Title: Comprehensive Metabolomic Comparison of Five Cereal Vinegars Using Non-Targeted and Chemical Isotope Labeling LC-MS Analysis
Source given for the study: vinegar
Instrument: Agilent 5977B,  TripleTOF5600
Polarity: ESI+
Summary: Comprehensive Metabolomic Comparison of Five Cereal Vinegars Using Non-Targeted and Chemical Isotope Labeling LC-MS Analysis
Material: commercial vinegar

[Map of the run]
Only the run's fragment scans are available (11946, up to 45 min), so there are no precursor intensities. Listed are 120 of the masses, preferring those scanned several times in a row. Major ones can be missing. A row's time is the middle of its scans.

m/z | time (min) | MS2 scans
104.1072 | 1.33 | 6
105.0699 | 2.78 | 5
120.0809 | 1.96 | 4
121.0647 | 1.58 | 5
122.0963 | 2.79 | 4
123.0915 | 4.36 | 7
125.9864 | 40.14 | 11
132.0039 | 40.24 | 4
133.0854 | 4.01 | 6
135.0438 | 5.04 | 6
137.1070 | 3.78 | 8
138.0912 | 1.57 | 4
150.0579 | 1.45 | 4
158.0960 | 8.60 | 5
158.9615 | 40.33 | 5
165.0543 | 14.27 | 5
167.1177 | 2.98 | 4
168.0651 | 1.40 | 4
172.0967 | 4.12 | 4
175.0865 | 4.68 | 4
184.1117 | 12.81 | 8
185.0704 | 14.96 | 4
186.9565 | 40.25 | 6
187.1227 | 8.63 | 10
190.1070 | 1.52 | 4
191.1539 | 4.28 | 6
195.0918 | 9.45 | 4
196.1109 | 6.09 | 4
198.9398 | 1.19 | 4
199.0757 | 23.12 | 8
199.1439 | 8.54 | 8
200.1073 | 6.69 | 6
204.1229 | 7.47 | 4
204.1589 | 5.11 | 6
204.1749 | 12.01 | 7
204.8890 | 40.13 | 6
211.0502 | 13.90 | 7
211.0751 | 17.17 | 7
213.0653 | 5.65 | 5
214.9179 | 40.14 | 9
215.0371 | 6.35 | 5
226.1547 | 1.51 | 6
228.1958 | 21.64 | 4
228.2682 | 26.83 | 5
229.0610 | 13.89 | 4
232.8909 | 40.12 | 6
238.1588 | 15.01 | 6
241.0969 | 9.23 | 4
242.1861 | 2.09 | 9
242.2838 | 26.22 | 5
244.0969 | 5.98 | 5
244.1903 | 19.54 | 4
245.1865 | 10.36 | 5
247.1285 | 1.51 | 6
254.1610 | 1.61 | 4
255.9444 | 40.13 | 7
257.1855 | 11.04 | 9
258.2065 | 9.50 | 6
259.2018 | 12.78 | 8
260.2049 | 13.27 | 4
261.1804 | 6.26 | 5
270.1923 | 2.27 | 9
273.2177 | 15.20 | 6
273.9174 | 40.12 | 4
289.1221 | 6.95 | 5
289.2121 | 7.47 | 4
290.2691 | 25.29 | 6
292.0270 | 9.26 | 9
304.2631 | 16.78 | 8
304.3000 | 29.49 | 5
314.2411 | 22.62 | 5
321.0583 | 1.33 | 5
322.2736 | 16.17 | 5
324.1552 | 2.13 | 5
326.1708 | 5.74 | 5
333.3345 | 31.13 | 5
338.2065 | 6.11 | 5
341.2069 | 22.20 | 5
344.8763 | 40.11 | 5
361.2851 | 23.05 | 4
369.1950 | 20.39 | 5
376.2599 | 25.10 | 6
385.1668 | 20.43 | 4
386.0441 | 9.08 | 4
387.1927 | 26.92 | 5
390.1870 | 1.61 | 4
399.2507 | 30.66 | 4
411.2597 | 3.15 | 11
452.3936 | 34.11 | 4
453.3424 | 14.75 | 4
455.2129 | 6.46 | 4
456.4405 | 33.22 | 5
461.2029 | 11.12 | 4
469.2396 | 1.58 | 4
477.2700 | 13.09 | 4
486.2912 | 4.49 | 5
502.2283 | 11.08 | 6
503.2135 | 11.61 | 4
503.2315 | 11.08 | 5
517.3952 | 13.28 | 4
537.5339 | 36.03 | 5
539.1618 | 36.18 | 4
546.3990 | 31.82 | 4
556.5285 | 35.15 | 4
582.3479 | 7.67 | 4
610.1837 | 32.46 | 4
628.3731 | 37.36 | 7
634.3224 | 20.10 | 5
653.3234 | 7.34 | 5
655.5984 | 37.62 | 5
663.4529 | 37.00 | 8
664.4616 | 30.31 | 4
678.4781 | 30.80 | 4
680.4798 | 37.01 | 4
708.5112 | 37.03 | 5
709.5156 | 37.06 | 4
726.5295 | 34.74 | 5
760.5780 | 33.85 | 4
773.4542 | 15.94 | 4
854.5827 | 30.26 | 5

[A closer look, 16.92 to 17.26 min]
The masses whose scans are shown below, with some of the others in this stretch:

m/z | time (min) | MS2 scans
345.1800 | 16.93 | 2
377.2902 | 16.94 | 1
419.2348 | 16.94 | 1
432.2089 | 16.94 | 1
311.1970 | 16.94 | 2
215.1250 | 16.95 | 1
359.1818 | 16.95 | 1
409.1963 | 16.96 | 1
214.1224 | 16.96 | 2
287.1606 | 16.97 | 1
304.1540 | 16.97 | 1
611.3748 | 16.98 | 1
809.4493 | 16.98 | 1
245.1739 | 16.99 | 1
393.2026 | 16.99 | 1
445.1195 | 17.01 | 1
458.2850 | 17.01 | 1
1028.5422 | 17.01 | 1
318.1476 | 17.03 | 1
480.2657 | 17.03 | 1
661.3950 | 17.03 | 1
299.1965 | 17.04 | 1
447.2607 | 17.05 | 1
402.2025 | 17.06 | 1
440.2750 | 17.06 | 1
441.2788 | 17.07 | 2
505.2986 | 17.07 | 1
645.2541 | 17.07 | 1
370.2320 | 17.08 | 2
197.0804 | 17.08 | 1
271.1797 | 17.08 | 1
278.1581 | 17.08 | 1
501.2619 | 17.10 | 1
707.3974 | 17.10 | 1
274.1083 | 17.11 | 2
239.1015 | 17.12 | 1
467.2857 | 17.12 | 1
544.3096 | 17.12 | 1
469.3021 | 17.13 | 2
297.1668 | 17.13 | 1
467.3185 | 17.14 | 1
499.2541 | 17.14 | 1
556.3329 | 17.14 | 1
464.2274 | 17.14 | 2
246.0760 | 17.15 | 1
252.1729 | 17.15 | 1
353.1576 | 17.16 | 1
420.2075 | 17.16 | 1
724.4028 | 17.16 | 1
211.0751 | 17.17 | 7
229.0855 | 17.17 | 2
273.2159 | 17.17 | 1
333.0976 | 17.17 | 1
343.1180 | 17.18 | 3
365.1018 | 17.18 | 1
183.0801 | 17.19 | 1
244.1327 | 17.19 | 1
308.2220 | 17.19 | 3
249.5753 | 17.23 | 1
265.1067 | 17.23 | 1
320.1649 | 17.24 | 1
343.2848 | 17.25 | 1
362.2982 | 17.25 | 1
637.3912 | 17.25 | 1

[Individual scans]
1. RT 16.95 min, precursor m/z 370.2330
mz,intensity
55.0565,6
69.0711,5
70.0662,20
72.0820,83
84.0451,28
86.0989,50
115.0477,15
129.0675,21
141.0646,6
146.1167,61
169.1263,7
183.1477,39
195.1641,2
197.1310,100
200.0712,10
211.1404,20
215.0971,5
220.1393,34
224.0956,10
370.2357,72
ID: Fragments with one fitting formula: 84.0451 C4H6NO+, 72.0820 C4H10N+, 70.0662 C4H8N+, 69.0711 C5H9+. Commonly read as 84.0451 (glutamate or glutamine fragment), 70.0662 (proline immonium), though other structures fit.

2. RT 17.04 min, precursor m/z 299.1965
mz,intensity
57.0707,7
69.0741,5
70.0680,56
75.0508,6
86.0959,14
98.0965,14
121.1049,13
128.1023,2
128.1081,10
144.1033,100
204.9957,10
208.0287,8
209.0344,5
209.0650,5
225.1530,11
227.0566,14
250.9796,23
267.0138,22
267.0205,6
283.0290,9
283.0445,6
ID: Fragments with one fitting formula: 144.1033 C7H14NO2+, 128.1081 C7H14NO+, 98.0965 C6H12N+, 86.0959 C5H12N+, 57.0707 C4H9+.

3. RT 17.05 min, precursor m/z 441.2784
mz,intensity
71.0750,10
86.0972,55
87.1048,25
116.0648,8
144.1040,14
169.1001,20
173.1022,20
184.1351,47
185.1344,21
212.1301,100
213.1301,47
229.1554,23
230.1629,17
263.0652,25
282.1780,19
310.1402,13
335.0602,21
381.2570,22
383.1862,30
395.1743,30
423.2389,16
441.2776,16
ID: Ion formula probably C22H38N3O6+. The selected precursor is its M+1 isotope peak.

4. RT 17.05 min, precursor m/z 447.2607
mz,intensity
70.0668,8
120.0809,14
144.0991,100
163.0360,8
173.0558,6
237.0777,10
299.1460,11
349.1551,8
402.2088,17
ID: Fragments with one fitting formula: 173.0558 C6H9N2O4+, 120.0809 C8H10N+.

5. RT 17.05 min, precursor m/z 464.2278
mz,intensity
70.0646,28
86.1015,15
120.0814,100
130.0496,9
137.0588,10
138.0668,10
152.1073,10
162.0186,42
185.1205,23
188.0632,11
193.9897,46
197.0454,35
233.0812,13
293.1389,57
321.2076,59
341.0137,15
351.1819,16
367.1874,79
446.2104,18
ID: Fragments with one fitting formula: 130.0496 C5H8NO3+, 120.0814 C8H10N+, 70.0646 C4H8N+. Commonly read as 120.0814 (phenylalanine immonium), 70.0646 (proline immonium), though other structures fit.

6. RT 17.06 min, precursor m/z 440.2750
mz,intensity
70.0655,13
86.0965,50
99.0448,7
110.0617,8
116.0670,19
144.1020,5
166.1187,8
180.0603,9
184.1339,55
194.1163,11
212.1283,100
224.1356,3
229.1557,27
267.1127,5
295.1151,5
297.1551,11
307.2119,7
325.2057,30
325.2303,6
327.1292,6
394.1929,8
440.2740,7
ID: Ion formula probably C22H38N3O6+. Likely class: Carboxylic acids and derivatives.
Annotated peaks: m/z 70.0655 C4H8N+ | m/z 86.0965 C5H12N+ | m/z 99.0448 C5H7O2+ | m/z 144.1020 C7H14NO2+ | m/z 166.1187 C5H16N3O3+ | m/z 184.1339 C10H18NO2+ | m/z 212.1283 C11H18NO3+ | m/z 229.1557 C11H21N2O3+ | m/z 307.2119 C15H31O6+ | m/z 325.2057 C21H27NO2+• | m/z 325.2303 C21H29N2O+ | m/z 440.2740 precursor

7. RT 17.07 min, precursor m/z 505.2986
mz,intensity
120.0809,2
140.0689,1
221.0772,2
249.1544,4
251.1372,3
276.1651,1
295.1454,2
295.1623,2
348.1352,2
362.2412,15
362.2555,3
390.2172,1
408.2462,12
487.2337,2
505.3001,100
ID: Ion formula probably C24H42N4NaO6+.
Chance of each structure for C24H42N4O6 [M+Na]+: CCC(C)C(NC=O)C(=O)NC(C(=O)NC(C(=O)N1CCCC1C(=O)O)C(C)CC)C(C)CC (in silico), p=11% | something else, p=89%
Annotated peaks: m/z 120.0809 C8H10N+ | m/z 140.0689 C5H11NNaO2+ | m/z 221.0772 C7H13N2O6+ | m/z 362.2412 C18H33N3NaO3+ | m/z 408.2462 C19H35N3NaO5+ | m/z 505.3001 precursor

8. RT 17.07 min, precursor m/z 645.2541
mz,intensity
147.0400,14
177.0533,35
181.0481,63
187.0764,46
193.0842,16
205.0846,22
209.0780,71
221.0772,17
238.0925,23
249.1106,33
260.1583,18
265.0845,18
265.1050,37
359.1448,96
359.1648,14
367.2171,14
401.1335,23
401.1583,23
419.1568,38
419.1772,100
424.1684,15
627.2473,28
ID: Precursor loses H2O to 627.2473. Tentative formulas, best first: C34H37N4O9+, score 0.14.

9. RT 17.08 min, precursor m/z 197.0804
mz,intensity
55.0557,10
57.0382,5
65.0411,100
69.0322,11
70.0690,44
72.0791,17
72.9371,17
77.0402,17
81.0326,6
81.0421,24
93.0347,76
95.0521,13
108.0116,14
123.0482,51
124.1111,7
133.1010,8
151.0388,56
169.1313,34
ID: Likely formula C10H12O4 ([M+H]+, ion C10H13O4+). Much of the strong signal is not assigned to this ion.

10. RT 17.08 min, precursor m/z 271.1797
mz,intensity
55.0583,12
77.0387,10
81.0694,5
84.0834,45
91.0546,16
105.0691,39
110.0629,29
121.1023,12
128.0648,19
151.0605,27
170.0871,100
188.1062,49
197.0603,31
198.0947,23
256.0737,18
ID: Composition C17H23N2O+; not identified further. This scan alone may not settle the call. Much of the strong signal is not assigned to this ion.

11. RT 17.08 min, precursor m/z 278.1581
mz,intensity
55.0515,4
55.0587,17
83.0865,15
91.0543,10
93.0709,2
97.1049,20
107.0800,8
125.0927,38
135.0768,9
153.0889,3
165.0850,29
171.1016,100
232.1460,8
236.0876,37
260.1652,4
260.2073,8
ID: Fragments with one fitting formula: 91.0543 C7H7+, 83.0865 C6H11+.

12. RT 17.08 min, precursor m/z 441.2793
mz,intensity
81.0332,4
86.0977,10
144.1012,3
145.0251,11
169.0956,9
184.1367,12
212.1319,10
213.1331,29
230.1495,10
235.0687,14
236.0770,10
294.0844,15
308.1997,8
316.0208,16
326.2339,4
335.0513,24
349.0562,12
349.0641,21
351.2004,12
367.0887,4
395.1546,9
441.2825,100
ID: Ion formula probably C22H38N3O6+. The selected precursor is its M+1 isotope peak.

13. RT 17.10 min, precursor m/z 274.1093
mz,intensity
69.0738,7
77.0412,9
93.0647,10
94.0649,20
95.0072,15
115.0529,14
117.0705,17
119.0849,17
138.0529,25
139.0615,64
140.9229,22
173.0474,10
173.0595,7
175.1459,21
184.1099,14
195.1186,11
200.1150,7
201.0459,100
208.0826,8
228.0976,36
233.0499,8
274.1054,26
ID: Fragments with one fitting formula: 117.0705 C9H9+, 94.0649 C6H8N+.

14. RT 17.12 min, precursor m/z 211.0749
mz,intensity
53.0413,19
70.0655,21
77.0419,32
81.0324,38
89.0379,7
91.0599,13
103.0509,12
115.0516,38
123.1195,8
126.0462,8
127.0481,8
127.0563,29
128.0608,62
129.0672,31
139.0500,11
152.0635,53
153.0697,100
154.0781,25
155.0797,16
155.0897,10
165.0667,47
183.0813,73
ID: Precursor loses CO to 183.0813. Fragments with one fitting formula: 70.0655 C4H8N+. Commonly read as 70.0655 (proline immonium), though other structures fit.

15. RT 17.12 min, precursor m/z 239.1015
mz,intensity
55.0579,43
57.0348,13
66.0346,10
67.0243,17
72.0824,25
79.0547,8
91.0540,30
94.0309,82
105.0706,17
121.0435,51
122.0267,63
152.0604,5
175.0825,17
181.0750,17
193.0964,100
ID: Ion formula probably C11H15N2O4+. Much of the strong signal is not assigned to this ion.

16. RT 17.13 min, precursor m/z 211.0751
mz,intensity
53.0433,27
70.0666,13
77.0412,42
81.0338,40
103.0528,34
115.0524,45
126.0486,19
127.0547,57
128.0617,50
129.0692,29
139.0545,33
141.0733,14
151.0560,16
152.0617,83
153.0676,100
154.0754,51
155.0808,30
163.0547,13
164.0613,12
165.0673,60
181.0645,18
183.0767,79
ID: Precursor loses CH2O to 181.0645. Fragments with one fitting formula: 127.0547 C10H7+.

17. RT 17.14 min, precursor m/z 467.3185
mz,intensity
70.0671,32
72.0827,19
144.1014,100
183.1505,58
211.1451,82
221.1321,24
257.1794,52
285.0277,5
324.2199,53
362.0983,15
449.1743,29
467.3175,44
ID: Likely formula C24H42N4O5 ([M+H]+, ion C24H43N4O5+).
Annotated peaks: m/z 144.1014 C7H14NO2+ | m/z 183.1505 C10H19N2O+ | m/z 211.1451 C11H19N2O2+ | m/z 221.1321 C17H17+ | m/z 257.1794 C17H23NO+•

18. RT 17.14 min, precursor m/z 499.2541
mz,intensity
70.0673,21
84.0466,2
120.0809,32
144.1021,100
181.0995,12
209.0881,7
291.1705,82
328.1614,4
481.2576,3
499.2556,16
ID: Likely formula C26H34N4O6 ([M+H]+, ion C26H35N4O6+).
Chance of each structure for C26H34N4O6 [M+H]+: CCOC(=O)C1CCCN1C(=O)C(Cc1ccccc1)NC(=O)C1CCCN1C(=O)C1CCC(=O)N1 (in silico), p=13% | something else, p=87%
Annotated peaks: m/z 120.0809 C8H10N+ | m/z 144.1021 C7H14NO2+ | m/z 209.0881 C5H13N4O5+ | m/z 291.1705 C16H23N2O3+ | m/z 499.2556 precursor

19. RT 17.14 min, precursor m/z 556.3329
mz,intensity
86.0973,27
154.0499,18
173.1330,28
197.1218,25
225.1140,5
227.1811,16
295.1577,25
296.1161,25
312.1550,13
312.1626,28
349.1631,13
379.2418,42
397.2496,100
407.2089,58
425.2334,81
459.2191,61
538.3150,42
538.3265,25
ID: Precursor loses H2O to 538.3265. Fragments with one fitting formula: 173.1330 C13H17+, 86.0973 C5H12N+. Commonly read as 86.0973 (leucine or isoleucine immonium), though other structures fit.

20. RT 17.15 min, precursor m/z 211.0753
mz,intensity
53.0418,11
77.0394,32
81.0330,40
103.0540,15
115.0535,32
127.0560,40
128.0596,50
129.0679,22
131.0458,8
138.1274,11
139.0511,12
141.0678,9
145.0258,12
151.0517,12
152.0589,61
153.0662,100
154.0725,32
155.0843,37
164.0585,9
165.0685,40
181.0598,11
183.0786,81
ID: Composition C14H11O2+; not identified further. This scan alone may not settle the call. Much of the strong signal is not assigned to this ion.

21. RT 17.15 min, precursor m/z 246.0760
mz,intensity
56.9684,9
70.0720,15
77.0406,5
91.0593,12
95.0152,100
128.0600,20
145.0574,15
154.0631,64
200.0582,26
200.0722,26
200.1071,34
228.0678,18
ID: Ion formula probably C13H12NO4+. Much of the strong signal is not assigned to this ion.

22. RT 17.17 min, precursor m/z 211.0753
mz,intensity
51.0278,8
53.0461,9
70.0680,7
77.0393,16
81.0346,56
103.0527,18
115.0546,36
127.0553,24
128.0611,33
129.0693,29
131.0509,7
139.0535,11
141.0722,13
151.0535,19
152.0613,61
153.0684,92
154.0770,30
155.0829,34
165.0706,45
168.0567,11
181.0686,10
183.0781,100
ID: Composition C14H11O2+; not identified further.
Annotated peaks: m/z 77.0393 C6H5+ | m/z 81.0346 C5H5O+ | m/z 115.0546 C9H7+ | m/z 127.0553 C10H7+ | m/z 129.0693 C10H9+ | m/z 139.0535 C11H7+ | m/z 151.0535 C12H7+ | m/z 152.0613 C12H8+• | m/z 154.0770 C12H10+• | m/z 165.0706 C13H9+ | m/z 168.0567 C12H8O+•

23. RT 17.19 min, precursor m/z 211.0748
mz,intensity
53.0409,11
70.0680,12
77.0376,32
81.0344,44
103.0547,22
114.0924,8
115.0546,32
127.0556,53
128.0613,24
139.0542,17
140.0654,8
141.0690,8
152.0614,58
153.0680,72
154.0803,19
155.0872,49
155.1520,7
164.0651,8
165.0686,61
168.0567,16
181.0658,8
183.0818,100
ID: Composition C14H11O2+; not identified further.
Annotated peaks: m/z 81.0344 C5H5O+ | m/z 103.0547 C8H7+ | m/z 115.0546 C9H7+ | m/z 127.0556 C10H7+ | m/z 139.0542 C11H7+ | m/z 152.0614 C12H8+• | m/z 168.0567 C12H8O+• | m/z 181.0658 C13H9O+ | m/z 183.0818 C13H11O+

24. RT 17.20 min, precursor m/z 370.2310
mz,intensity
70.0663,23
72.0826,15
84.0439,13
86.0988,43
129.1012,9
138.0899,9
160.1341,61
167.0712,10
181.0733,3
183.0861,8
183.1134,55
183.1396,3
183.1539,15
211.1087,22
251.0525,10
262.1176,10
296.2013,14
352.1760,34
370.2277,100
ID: Fragments with one fitting formula: 160.1341 C8H18NO2+, 70.0663 C4H8N+. Commonly read as 70.0663 (proline immonium), though other structures fit.

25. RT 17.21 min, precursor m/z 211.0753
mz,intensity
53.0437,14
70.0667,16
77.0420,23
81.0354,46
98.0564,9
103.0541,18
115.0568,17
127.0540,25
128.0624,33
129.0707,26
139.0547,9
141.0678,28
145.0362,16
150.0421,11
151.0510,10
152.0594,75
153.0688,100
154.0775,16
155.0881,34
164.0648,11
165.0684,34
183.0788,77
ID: Fragments with one fitting formula: 129.0707 C10H9+, 127.0540 C10H7+, 103.0541 C8H7+.

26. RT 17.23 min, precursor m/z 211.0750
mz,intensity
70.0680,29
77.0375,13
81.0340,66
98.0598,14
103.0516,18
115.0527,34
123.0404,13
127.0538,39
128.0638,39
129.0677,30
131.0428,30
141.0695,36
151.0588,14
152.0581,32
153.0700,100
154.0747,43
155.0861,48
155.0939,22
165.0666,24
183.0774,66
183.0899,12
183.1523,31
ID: Fragments with one fitting formula: 155.0861 C12H11+.

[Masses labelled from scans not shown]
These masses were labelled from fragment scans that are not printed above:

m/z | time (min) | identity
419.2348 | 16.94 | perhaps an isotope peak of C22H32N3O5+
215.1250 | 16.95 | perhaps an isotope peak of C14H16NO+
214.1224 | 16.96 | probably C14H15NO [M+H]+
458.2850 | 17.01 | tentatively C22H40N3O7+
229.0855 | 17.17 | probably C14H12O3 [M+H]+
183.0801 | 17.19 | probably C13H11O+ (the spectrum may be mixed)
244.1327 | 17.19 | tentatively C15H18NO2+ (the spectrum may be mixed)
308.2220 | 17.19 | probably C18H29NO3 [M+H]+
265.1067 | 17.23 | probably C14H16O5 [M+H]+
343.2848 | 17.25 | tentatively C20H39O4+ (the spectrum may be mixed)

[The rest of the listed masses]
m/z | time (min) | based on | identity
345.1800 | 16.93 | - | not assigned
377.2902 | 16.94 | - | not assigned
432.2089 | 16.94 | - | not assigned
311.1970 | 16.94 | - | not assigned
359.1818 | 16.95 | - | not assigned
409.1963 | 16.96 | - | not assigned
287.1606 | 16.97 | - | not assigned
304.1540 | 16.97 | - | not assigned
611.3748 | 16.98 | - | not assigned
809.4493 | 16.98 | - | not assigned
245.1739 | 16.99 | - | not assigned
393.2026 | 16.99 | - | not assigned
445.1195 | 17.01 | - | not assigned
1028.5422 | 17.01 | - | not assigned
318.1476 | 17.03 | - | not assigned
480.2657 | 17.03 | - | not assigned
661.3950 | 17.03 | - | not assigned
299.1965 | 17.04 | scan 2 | not assigned
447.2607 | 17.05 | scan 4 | not assigned
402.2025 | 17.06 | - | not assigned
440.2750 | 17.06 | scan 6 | tentatively C22H38N3O6+
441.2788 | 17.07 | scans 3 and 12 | perhaps an isotope peak of C22H38N3O6+
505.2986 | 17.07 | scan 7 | tentatively C24H42N4NaO6+
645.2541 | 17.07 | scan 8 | not assigned
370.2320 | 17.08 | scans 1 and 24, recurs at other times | not assigned (perhaps background, or a peak's tail)
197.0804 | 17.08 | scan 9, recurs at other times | probably C10H12O4 [M+H]+ (the spectrum may be mixed) (perhaps background, or a peak's tail)
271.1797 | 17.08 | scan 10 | probably C17H23N2O+ (the spectrum may be mixed)
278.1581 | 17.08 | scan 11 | not assigned
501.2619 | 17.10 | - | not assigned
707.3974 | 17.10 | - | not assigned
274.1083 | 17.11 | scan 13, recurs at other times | not assigned (perhaps background, or a peak's tail)
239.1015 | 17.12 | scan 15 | tentatively C11H15N2O4+ (the spectrum may be mixed)
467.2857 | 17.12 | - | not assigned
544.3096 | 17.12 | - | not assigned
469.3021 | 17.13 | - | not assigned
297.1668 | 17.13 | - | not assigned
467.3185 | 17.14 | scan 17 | probably C24H42N4O5 [M+H]+
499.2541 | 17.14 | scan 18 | probably C26H34N4O6 [M+H]+
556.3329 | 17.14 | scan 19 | not assigned
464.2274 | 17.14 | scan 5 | not assigned
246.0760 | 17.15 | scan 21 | tentatively C13H12NO4+ (the spectrum may be mixed)
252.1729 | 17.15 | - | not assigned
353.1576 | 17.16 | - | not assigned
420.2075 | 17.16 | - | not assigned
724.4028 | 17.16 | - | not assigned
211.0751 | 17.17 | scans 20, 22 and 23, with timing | probably [M+H-H2O]+ of the molecule that gives 229.0855 (C14H12O3)
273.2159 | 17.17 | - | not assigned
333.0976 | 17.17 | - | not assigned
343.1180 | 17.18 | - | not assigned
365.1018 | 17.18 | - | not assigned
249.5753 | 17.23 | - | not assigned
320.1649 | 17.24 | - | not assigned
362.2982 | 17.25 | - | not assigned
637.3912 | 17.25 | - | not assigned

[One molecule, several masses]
- At 17.17 min, 2 masses probably come from one molecule, C14H12O3: 229.0855 [M+H]+ and 211.0751 [M+H-H2O]+.